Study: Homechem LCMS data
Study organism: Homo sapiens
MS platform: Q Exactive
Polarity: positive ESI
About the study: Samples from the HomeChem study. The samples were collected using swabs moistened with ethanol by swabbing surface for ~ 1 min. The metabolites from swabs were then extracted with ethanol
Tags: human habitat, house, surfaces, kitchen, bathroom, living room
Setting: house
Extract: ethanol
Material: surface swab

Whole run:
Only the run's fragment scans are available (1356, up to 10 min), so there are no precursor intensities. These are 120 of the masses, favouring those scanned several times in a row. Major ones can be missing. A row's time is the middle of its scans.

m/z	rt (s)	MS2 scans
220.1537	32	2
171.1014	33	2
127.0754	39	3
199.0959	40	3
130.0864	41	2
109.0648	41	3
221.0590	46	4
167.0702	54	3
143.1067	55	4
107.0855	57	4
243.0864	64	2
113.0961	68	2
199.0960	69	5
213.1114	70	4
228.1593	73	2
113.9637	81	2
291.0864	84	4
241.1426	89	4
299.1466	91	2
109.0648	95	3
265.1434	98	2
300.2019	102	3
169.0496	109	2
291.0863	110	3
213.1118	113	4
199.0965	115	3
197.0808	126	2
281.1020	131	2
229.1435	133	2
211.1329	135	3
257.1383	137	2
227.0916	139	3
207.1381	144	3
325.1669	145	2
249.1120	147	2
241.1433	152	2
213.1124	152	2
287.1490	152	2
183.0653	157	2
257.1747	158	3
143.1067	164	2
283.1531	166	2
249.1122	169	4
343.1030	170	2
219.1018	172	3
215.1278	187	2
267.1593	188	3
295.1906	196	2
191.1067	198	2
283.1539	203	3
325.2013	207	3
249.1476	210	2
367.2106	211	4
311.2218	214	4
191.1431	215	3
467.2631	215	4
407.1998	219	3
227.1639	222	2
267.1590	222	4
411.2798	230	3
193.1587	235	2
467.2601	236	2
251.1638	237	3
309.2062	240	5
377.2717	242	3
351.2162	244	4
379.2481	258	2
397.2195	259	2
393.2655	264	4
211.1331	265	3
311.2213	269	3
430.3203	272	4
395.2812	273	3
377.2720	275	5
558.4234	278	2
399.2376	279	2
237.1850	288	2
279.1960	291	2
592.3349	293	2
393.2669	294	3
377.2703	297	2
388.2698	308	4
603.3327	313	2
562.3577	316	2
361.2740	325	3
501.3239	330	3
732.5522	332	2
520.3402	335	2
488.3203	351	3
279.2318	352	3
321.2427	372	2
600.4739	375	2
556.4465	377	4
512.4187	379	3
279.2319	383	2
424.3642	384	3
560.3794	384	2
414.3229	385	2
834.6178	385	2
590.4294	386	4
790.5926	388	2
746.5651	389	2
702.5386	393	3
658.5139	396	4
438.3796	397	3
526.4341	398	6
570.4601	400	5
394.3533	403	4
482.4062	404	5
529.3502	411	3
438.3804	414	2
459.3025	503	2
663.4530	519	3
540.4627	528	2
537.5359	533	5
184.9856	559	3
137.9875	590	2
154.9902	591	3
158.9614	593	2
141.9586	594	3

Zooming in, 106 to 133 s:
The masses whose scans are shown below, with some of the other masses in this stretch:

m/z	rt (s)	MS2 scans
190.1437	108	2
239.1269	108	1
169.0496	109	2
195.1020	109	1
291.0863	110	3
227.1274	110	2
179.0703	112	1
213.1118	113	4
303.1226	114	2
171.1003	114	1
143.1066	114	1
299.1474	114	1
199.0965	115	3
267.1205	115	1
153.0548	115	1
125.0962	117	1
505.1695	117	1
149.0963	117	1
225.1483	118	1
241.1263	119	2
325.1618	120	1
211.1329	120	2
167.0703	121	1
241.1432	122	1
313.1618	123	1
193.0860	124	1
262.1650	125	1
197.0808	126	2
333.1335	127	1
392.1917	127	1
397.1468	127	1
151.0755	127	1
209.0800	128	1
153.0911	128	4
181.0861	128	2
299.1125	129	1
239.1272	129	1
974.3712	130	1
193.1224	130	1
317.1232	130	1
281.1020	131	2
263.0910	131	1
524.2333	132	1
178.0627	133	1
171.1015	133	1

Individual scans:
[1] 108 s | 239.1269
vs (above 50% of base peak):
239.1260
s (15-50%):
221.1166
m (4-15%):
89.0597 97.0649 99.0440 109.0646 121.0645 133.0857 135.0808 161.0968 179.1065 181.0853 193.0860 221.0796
Mass differences fit H2O to 221.1166, C2H6O to 193.0860, C2H4O2 to 179.1065. Fragments with one fitting formula: 135.0808 C9H11O+, 133.0857 C6H13O3+, 121.0645 C8H9O+, 109.0646 C7H9O+, 99.0440 C5H7O2+, 97.0649 C6H9O+, 89.0597 C4H9O2+.

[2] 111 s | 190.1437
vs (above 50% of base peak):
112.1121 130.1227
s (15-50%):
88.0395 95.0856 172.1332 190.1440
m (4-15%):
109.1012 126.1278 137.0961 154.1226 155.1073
C9H20NO3+; most likely C9H19NO3 as [M+H]+. No structure assigned. Likely class: Carboxylic acids and derivatives.
Annotated peaks: 190.1440: precursor; 172.1332: C9H18NO2+ loss of H2O; 155.1073: C9H15O2+ loss of H2O + NH3; 154.1226: C9H16NO+ loss of 2 H2O; 137.0961: C9H13O+ loss of 2 H2O + NH3; 130.1227: C7H16NO+ loss of C2H4O2; 126.1278: C8H16N+ loss of CH2O2 + H2O; 112.1121: C7H14N+ loss of C2H6O3; 109.1012: C8H13+; 95.0856: C7H11+; 88.0395: C3H6NO2+
Structure candidates for C9H19NO3 [M+H]+, most likely first: CCCCCC(O)C(N)CC(=O)O (in silico) 0.19; CCCCC(O)CC(N)CC(=O)O (in silico) 0.03; other 0.78

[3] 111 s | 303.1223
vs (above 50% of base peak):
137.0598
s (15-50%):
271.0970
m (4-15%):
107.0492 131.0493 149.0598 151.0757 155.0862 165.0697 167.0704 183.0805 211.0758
Composition C17H19O5+; not identified further.
Annotated peaks: 271.0970: C16H15O4+ loss of CH4O; 211.0758: C14H11O2+ loss of C3H8O3; 183.0805: C13H11O+; 167.0704: C9H11O3+; 165.0697: C13H9+; 155.0862: C12H11+; 151.0757: C9H11O2+; 149.0598: C9H9O2+; 137.0598: C8H9O2+; 131.0493: C9H7O+; 107.0492: C7H7O+

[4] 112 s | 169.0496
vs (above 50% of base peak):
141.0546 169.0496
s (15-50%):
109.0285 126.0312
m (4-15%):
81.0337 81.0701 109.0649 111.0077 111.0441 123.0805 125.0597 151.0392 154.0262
Composition C8H9O4+; not identified further.
Annotated peaks: 169.0496: precursor; 151.0392: C8H7O3+ loss of H2O; 141.0546: C7H9O3+ loss of CO; 126.0312: C6H6O3+•; 125.0597: C7H9O2+ loss of CO2; 111.0441: C6H7O2+ loss of C2H2O2; 111.0077: C5H3O3+ loss of C3H6O; 109.0285: C6H5O2+ loss of C2H4O2; 81.0701: C6H9+ loss of C2O4; 81.0337: C5H5O+ loss of C3H4O3

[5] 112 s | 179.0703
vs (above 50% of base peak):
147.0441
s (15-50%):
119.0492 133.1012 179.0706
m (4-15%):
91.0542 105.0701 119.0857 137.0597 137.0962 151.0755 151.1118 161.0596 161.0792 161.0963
Tentatively Methyl 4-hydroxycinnamate, COC(=O)C=Cc1ccc(O)cc1 or a related isomer (C10H10O3, [M+H]+).
Annotated peaks: 179.0706: precursor; 161.0596: C10H9O2+ loss of H2O; 151.0755: C9H11O2+ loss of CO; 147.0441: C9H7O2+ loss of CH4O; 137.0597: C8H9O2+ loss of C2H2O; 119.0492: C8H7O+ loss of C2H4O2; 105.0701: C8H9+ loss of C2H2O3; 91.0542: C7H7+ loss of C3H4O3
Structure candidates for C10H10O3 [M+H]+, most likely first: Methyl 4-hydroxycinnamate, COC(=O)C=Cc1ccc(O)cc1 0.34; Coniferyl aldehyde, COc1cc(C=CC=O)ccc1O 0.07; other 0.59

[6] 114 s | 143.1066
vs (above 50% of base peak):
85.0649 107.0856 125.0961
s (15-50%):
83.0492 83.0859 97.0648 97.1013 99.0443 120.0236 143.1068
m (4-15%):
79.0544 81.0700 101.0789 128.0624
C8H15O2+; most likely C8H14O2 as [M+H]+. No structure assigned.
Annotated peaks: 143.1068: precursor; 107.0856: C8H11+ loss of 2 H2O; 99.0443: C5H7O2+ loss of C3H8; 97.1013: C7H13+ loss of CH2O2; 97.0648: C6H9O+ loss of C2H6O; 85.0649: C5H9O+ loss of C3H6O; 83.0859: C6H11+ loss of C2H4O2; 83.0492: C5H7O+ loss of C3H8O; 81.0700: C6H9+ loss of C2H6O2; 79.0544: C6H7+

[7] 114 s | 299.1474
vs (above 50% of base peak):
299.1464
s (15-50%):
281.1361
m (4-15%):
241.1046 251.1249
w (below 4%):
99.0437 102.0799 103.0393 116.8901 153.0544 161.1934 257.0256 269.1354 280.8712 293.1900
C13H24NaO6+; most likely C13H24O6 as [M+Na]+. No structure assigned.
Annotated peaks: 299.1464: precursor; 281.1361: C13H22NaO5+ loss of H2O; 269.1354: C12H22NaO5+ loss of CH2O; 251.1249: C12H20NaO4+ loss of CH4O2; 241.1046: C10H18NaO5+ loss of C3H6O; 153.0544: C8H9O3+; 103.0393: C4H7O3+; 99.0437: C5H7O2+

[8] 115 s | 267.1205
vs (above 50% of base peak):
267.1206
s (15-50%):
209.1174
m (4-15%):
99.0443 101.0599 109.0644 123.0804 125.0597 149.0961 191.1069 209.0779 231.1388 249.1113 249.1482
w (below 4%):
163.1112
C12H20NaO5+; most likely C12H20O5 as [M+Na]+. No structure assigned.
Annotated peaks: 267.1206: precursor; 209.1174: C12H17O3+; 209.0779: C9H14NaO4+ loss of C3H6O; 191.1069: C12H15O2+; 163.1112: C11H15O+; 149.0961: C10H13O+; 125.0597: C7H9O2+; 109.0644: C7H9O+; 101.0599: C5H9O2+; 99.0443: C5H7O2+

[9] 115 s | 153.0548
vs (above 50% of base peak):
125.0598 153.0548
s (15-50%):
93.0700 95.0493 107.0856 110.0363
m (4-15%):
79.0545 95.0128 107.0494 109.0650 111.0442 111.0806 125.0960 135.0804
Composition C8H9O3+; not identified further. Possibly formed in the source.
Annotated peaks: 153.0548: precursor; 125.0598: C7H9O2+ loss of CO; 111.0442: C6H7O2+ loss of C2H2O; 110.0363: C6H6O2+•; 109.0650: C7H9O+ loss of CO2; 107.0494: C7H7O+ loss of CH2O2; 95.0493: C6H7O+ loss of C2H2O2; 95.0128: C5H3O2+ loss of C3H6O; 79.0545: C6H7+ loss of C2H2O3

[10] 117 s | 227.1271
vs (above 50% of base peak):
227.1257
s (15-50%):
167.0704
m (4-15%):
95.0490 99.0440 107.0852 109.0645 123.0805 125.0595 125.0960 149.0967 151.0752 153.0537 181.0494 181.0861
Mass differences fit C2H6O to 181.0861. Tentative formulas, best first: C12H19O4+, score 0.82. If right, neutral C12H18O4, [M+H]+. Under C12H19O4+: assigned product ions: 181.0861 C10H13O3+, 167.0704 C9H11O3+, 153.0537 C8H9O3+, 151.0752 C9H11O2+, 149.0967 C10H13O+, 125.0595 C7H9O2+, 109.0645 C7H9O+, 107.0852 C8H11+, 99.0440 C5H7O2+, 95.0490 C6H7O+.

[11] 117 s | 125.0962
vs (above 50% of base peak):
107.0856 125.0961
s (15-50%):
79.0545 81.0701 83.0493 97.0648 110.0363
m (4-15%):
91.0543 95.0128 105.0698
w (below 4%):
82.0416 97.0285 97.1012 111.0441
Composition C8H13O+; not identified further. Likely class: Organooxygen compounds.
Annotated peaks: 107.0856: C8H11+ loss of H2O; 97.1012: C7H13+ loss of CO; 97.0648: C6H9O+ loss of C2H4; 91.0543: C7H7+; 83.0493: C5H7O+ loss of C3H6; 81.0701: C6H9+ loss of C2H4O; 79.0545: C6H7+ loss of C2H6O

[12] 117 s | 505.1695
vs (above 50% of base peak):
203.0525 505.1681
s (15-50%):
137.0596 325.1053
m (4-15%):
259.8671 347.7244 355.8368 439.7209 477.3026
Tentatively Hovetrichoside A, COc1cc(C(CO)C(OC2OC(CO)C(O)C(O)C2O)c2ccc(O)c(OC)c2)ccc1O or a related isomer (C23H30O11, [M+Na]+).
Annotated peaks: 505.1681: precursor; 325.1053: C17H18NaO5+; 203.0525: C6H12NaO6+; 137.0596: C8H9O2+

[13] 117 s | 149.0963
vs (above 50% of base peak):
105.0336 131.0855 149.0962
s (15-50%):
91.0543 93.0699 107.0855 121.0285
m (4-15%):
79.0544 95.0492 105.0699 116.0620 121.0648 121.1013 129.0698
Composition C10H13O+; not identified further.
Annotated peaks: 149.0962: precursor; 131.0855: C10H11+ loss of H2O; 121.1013: C9H13+ loss of CO; 121.0648: C8H9O+ loss of C2H4; 107.0855: C8H11+ loss of C2H2O; 105.0699: C8H9+ loss of C2H4O; 105.0336: C7H5O+ loss of C3H8; 95.0492: C6H7O+ loss of C4H6; 93.0699: C7H9+ loss of C3H4O; 91.0543: C7H7+ loss of C3H6O; 79.0544: C6H7+ loss of C4H6O

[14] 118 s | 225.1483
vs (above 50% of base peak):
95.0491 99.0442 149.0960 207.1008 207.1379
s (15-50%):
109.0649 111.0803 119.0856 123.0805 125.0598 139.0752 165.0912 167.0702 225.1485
C13H21O3+; most likely C13H20O3 as [M+H]+. No structure assigned.
Annotated peaks: 225.1485: precursor; 207.1379: C13H19O2+ loss of H2O; 167.0702: C9H11O3+ loss of C4H10; 165.0912: C10H13O2+ loss of C3H8O; 149.0960: C10H13O+ loss of C3H8O2; 139.0752: C8H11O2+ loss of C5H10O; 125.0598: C7H9O2+; 119.0856: C9H11+; 111.0803: C7H11O+; 109.0649: C7H9O+; 99.0442: C5H7O2+; 95.0491: C6H7O+

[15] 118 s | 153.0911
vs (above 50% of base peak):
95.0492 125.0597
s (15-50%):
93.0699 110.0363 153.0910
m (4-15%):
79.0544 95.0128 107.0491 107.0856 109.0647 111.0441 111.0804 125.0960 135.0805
Composition C9H13O2+; not identified further.
Annotated peaks: 153.0910: precursor; 135.0805: C9H11O+ loss of H2O; 125.0597: C7H9O2+ loss of C2H4; 111.0804: C7H11O+ loss of C2H2O; 111.0441: C6H7O2+ loss of C3H6; 110.0363: C6H6O2+•; 109.0647: C7H9O+ loss of C2H4O; 107.0856: C8H11+ loss of CH2O2; 107.0491: C7H7O+ loss of C2H6O; 95.0492: C6H7O+ loss of C3H6O; 95.0128: C5H3O2+ loss of C4H10; 93.0699: C7H9+ loss of C2H4O2; 79.0544: C6H7+ loss of C3H6O2

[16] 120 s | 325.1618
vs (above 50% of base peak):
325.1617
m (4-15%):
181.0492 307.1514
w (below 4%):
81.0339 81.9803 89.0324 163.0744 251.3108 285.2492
Composition C15H26NaO6+; not identified further. A better scan would help confirm this.

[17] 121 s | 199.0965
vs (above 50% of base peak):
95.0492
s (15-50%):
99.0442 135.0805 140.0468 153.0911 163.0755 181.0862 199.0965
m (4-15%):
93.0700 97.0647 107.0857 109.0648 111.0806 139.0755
C10H15O4+; most likely C10H14O4 as [M+H]+. No structure assigned.
Annotated peaks: 199.0965: precursor; 181.0862: C10H13O3+ loss of H2O; 163.0755: C10H11O2+ loss of 2 H2O; 153.0911: C9H13O2+ loss of CH2O2; 140.0468: C7H8O3+•; 139.0755: C8H11O2+ loss of C2H4O2; 135.0805: C9H11O+ loss of CH2O2 + H2O; 111.0806: C7H11O+ loss of C3H4O3; 109.0648: C7H9O+ loss of C3H6O3; 107.0857: C8H11+ loss of C2H4O4; 99.0442: C5H7O2+; 97.0647: C6H9O+; 95.0492: C6H7O+; 93.0700: C7H9+

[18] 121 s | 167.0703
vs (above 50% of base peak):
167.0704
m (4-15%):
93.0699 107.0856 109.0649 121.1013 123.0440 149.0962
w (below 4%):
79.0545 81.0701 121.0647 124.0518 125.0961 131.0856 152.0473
C9H11O3+; most likely C9H10O3 as [M+H]+. No structure assigned.
Annotated peaks: 167.0704: precursor; 152.0473: C8H8O3+•; 124.0518: C7H8O2+•; 123.0440: C7H7O2+ loss of C2H4O; 121.0647: C8H9O+ loss of CH2O2; 109.0649: C7H9O+ loss of C2H2O2; 93.0699: C7H9+ loss of C2H2O3; 81.0701: C6H9+ loss of C3H2O3; 79.0545: C6H7+ loss of C3H4O3

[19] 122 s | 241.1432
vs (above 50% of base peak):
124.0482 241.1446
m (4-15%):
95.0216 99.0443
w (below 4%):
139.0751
Tentative composition C13H21O4+. A better scan would help confirm this.

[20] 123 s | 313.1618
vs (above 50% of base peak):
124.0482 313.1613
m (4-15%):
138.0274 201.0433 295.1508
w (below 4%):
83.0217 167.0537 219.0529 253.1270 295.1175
Tentative composition C14H26NaO6+. A better scan would help confirm this.

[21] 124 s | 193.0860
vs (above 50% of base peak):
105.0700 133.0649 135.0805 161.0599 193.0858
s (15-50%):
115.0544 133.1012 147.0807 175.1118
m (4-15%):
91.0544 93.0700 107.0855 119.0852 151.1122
Composition C11H13O3+; not identified further.
Annotated peaks: 193.0858: precursor; 161.0599: C10H9O2+ loss of CH4O; 147.0807: C10H11O+ loss of CH2O2; 135.0805: C9H11O+ loss of C2H2O2; 133.0649: C9H9O+ loss of C2H4O2; 119.0852: C9H11+ loss of C2H2O3; 115.0544: C9H7+ loss of C2H6O3; 107.0855: C8H11+ loss of C3H2O3; 105.0700: C8H9+ loss of C3H4O3; 93.0700: C7H9+; 91.0544: C7H7+

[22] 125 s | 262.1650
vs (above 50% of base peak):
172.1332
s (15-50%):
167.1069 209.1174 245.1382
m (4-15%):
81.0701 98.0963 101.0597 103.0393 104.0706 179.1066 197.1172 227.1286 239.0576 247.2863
Tentative composition C12H24NO5+.
Annotated peaks: 245.1382: C12H21O5+ loss of NH3; 227.1286: C12H19O4+ loss of H2O + NH3; 209.1174: C12H17O3+ loss of 2 H2O + NH3; 197.1172: C11H17O3+; 179.1066: C11H15O2+; 172.1332: C9H18NO2+ loss of C3H6O3; 167.1069: C10H15O2+; 103.0393: C4H7O3+; 101.0597: C5H9O2+; 81.0701: C6H9+

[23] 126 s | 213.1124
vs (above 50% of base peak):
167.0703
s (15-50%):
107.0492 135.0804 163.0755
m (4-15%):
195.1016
Composition C11H17O4+; not identified further.
Annotated peaks: 195.1016: C11H15O3+ loss of H2O; 167.0703: C9H11O3+ loss of C2H6O; 163.0755: C10H11O2+; 135.0804: C9H11O+ loss of C2H6O3; 107.0492: C7H7O+

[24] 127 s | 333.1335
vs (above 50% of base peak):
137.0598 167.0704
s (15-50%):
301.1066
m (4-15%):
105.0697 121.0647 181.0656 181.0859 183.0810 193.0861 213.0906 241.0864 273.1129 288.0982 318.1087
Composition C18H21O6+; not identified further.
Annotated peaks: 301.1066: C17H17O5+ loss of CH4O; 273.1129: C16H17O4+ loss of C2H4O2; 241.0864: C15H13O3+ loss of C3H8O3; 213.0906: C14H13O2+; 193.0861: C11H13O3+; 183.0810: C13H11O+; 181.0859: C10H13O3+; 181.0656: C13H9O+; 167.0704: C9H11O3+; 137.0598: C8H9O2+; 121.0647: C8H9O+; 105.0697: C8H9+

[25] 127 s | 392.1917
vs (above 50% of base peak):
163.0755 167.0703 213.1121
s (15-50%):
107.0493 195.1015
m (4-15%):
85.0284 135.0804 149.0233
Tentatively Dihydrosyringin, COc1cc(CCCO)cc(OC)c1OC1OC(CO)C(O)C(O)C1O or a related isomer (C17H26O9, [M+NH4]+). Likely class: Organooxygen compounds.
Annotated peaks: 213.1121: C11H17O4+; 195.1015: C11H15O3+; 167.0703: C9H11O3+; 163.0755: C10H11O2+; 149.0233: C8H5O3+; 135.0804: C9H11O+; 107.0493: C7H7O+; 85.0284: C4H5O2+

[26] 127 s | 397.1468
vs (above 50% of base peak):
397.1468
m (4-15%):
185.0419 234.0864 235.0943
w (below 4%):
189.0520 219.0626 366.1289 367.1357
Elutes with scan 25, and together they fit one molecule, C17H26O9, as [M+NH4]+ there and [M+Na]+ here. Tentatively Dihydrosyringin, COc1cc(CCCO)cc(OC)c1OC1OC(CO)C(O)C(O)C1O or a related isomer (C17H26O9, [M+Na]+). Likely class: Organooxygen compounds.
Annotated peaks: 397.1468: precursor; 367.1357: C16H24NaO8+ loss of CH2O; 235.0943: C11H16NaO4+; 234.0864: C11H15NaO4+•; 219.0626: C10H12NaO4+; 189.0520: C9H10NaO3+; 185.0419: C6H10NaO5+

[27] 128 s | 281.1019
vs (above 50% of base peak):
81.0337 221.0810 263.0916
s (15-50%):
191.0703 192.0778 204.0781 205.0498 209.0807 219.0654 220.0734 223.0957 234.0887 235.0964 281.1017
Composition C14H17O6+; not identified further.
Annotated peaks: 281.1017: precursor; 263.0916: C14H15O5+ loss of H2O; 235.0964: C13H15O4+ loss of CH2O2; 234.0887: C13H14O4+•; 223.0957: C12H15O4+ loss of C2H2O2; 221.0810: C12H13O4+ loss of C2H4O2; 220.0734: C12H12O4+•; 219.0654: C12H11O4+ loss of C2H6O2; 209.0807: C11H13O4+ loss of C3H4O2; 205.0498: C11H9O4+ loss of C3H8O2; 204.0781: C12H12O3+•; 192.0778: C11H12O3+•; 191.0703: C11H11O3+ loss of C3H6O3; 81.0337: C5H5O+

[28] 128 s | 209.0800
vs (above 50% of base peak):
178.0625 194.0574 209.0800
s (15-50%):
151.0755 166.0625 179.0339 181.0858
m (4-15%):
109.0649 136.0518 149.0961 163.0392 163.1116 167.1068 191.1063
Composition C11H13O4+; not identified further.
Annotated peaks: 209.0800: precursor; 194.0574: C10H10O4+•; 181.0858: C10H13O3+ loss of CO; 179.0339: C9H7O4+ loss of C2H6; 178.0625: C10H10O3+•; 166.0625: C9H10O3+•; 163.0392: C9H7O3+ loss of C2H6O; 151.0755: C9H11O2+ loss of C2H2O2; 109.0649: C7H9O+

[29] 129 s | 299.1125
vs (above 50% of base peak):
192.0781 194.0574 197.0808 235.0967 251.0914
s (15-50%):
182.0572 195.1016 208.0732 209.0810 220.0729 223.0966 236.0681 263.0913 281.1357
Composition C14H19O7+; not identified further.
Annotated peaks: 263.0913: C14H15O5+ loss of 2 H2O; 251.0914: C13H15O5+ loss of CH4O2; 236.0681: C12H12O5+•; 235.0967: C13H15O4+ loss of CH2O2 + H2O; 223.0966: C12H15O4+ loss of C2H4O3; 220.0729: C12H12O4+•; 209.0810: C11H13O4+ loss of C3H6O3; 208.0732: C11H12O4+•; 197.0808: C10H13O4+; 195.1016: C11H15O3+; 194.0574: C10H10O4+•; 192.0781: C11H12O3+•; 182.0572: C9H10O4+•

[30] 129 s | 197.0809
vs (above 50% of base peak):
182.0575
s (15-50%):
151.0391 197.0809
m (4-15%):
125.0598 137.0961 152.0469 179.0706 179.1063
Composition C10H13O4+; not identified further.
Annotated peaks: 197.0809: precursor; 182.0575: C9H10O4+•; 179.0706: C10H11O3+ loss of H2O; 151.0391: C8H7O3+ loss of C2H6O; 125.0598: C7H9O2+ loss of C3H4O2

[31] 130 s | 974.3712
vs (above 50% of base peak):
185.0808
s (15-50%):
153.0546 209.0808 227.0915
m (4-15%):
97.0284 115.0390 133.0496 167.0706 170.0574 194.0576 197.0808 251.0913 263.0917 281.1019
Tentative composition C40H64NO26+.
Annotated peaks: 281.1019: C14H17O6+; 263.0917: C14H15O5+; 251.0913: C13H15O5+; 227.0915: C11H15O5+; 209.0808: C11H13O4+; 197.0808: C10H13O4+; 185.0808: C9H13O4+; 167.0706: C9H11O3+; 153.0546: C8H9O3+; 133.0496: C5H9O4+; 115.0390: C5H7O3+; 97.0284: C5H5O2+

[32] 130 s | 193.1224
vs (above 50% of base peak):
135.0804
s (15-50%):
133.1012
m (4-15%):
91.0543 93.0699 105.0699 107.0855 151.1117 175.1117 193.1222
Composition C12H17O2+; not identified further.
Annotated peaks: 193.1222: precursor; 175.1117: C12H15O+ loss of H2O; 151.1117: C10H15O+ loss of C2H2O; 135.0804: C9H11O+ loss of C3H6O; 133.1012: C10H13+ loss of C2H4O2; 107.0855: C8H11+ loss of C4H6O2; 105.0699: C8H9+ loss of C4H8O2; 93.0699: C7H9+; 91.0543: C7H7+

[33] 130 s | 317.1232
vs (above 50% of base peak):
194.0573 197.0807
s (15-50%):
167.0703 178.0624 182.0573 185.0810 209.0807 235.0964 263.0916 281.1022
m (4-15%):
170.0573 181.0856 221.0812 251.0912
C14H21O8+; most likely C14H20O8 as [M+H]+. No structure assigned.
Annotated peaks: 281.1022: C14H17O6+ loss of 2 H2O; 263.0916: C14H15O5+ loss of 3 H2O; 251.0912: C13H15O5+; 235.0964: C13H15O4+; 221.0812: C12H13O4+; 209.0807: C11H13O4+; 197.0807: C10H13O4+; 194.0573: C10H10O4+•; 185.0810: C9H13O4+; 182.0573: C9H10O4+•; 181.0856: C10H13O3+; 178.0624: C10H10O3+•; 170.0573: C8H10O4+•; 167.0703: C9H11O3+

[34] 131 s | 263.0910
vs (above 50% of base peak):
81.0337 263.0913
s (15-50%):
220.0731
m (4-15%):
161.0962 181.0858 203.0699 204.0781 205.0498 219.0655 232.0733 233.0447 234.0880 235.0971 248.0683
Composition C14H15O5+; not identified further.
Annotated peaks: 263.0913: precursor; 248.0683: C13H12O5+•; 235.0971: C13H15O4+ loss of CO; 233.0447: C12H9O5+ loss of C2H6; 232.0733: C13H12O4+•; 220.0731: C12H12O4+•; 219.0655: C12H11O4+ loss of C2H4O; 205.0498: C11H9O4+ loss of C3H6O; 204.0781: C12H12O3+•; 203.0699: C12H11O3+ loss of C2H4O2; 181.0858: C10H13O3+ loss of C4H2O2; 161.0962: C11H13O+; 81.0337: C5H5O+

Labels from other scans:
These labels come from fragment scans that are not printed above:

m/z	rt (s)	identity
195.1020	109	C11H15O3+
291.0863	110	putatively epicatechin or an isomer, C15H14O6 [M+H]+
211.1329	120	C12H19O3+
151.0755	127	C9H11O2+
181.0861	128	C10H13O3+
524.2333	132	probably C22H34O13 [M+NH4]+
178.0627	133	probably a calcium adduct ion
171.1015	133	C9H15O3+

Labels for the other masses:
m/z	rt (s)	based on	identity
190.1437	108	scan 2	probably C9H19NO3 [M+H]+
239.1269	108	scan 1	unassigned
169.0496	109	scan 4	C8H9O4+
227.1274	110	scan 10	unassigned
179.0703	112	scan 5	tentatively Methyl 4-hydroxycinnamate or an isomer, C10H10O3 [M+H]+
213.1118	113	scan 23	C11H17O4+
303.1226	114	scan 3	C17H19O5+
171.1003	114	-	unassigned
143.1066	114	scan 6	probably C8H14O2 [M+H]+
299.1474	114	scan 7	probably C13H24O6 [M+Na]+
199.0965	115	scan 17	probably C10H14O4 [M+H]+
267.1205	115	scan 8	probably C12H20O5 [M+Na]+
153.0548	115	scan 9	C8H9O3+
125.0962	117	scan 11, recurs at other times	C8H13O+ (perhaps background, or a peak's tail)
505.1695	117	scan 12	tentatively Hovetrichoside A or an isomer, C23H30O11 [M+Na]+
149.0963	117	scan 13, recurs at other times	C10H13O+ (perhaps background, or a peak's tail)
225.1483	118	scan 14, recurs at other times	probably C13H20O3 [M+H]+ (perhaps background, or a peak's tail)
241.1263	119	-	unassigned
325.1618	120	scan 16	probably C15H26NaO6+
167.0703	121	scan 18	probably C9H10O3 [M+H]+
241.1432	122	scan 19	tentatively C13H21O4+
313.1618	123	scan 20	tentatively C14H26NaO6+
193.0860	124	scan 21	C11H13O3+
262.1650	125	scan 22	tentatively C12H24NO5+
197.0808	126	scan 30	C10H13O4+
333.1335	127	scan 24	C18H21O6+
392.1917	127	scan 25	tentatively Dihydrosyringin or an isomer, C17H26O9 [M+NH4]+
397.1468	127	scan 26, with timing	probably [M+Na]+ of the molecule that gives 392.1917 (tentatively Dihydrosyringin or an isomer)
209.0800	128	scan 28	C11H13O4+
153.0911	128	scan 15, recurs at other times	C9H13O2+ (perhaps background, or a peak's tail)
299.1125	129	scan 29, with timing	probably [M+H-H2O]+ of the molecule that gives 317.1232 (C14H20O8)
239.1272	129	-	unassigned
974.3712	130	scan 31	tentatively C40H64NO26+
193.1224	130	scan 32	C12H17O2+
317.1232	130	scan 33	probably C14H20O8 [M+H]+
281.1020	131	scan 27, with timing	probably [M+H-2H2O]+ of the molecule that gives 317.1232 (C14H20O8)
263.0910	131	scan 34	C14H15O5+

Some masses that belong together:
- At 127 s, 2 masses probably come from one molecule, tentatively Dihydrosyringin or an isomer (C17H26O9): 392.1917 [M+NH4]+ and 397.1468 [M+Na]+.
- At 130 s, 3 masses probably come from one molecule, C14H20O8: 317.1232 [M+H]+, 299.1125 [M+H-H2O]+ and 281.1020 [M+H-2H2O]+.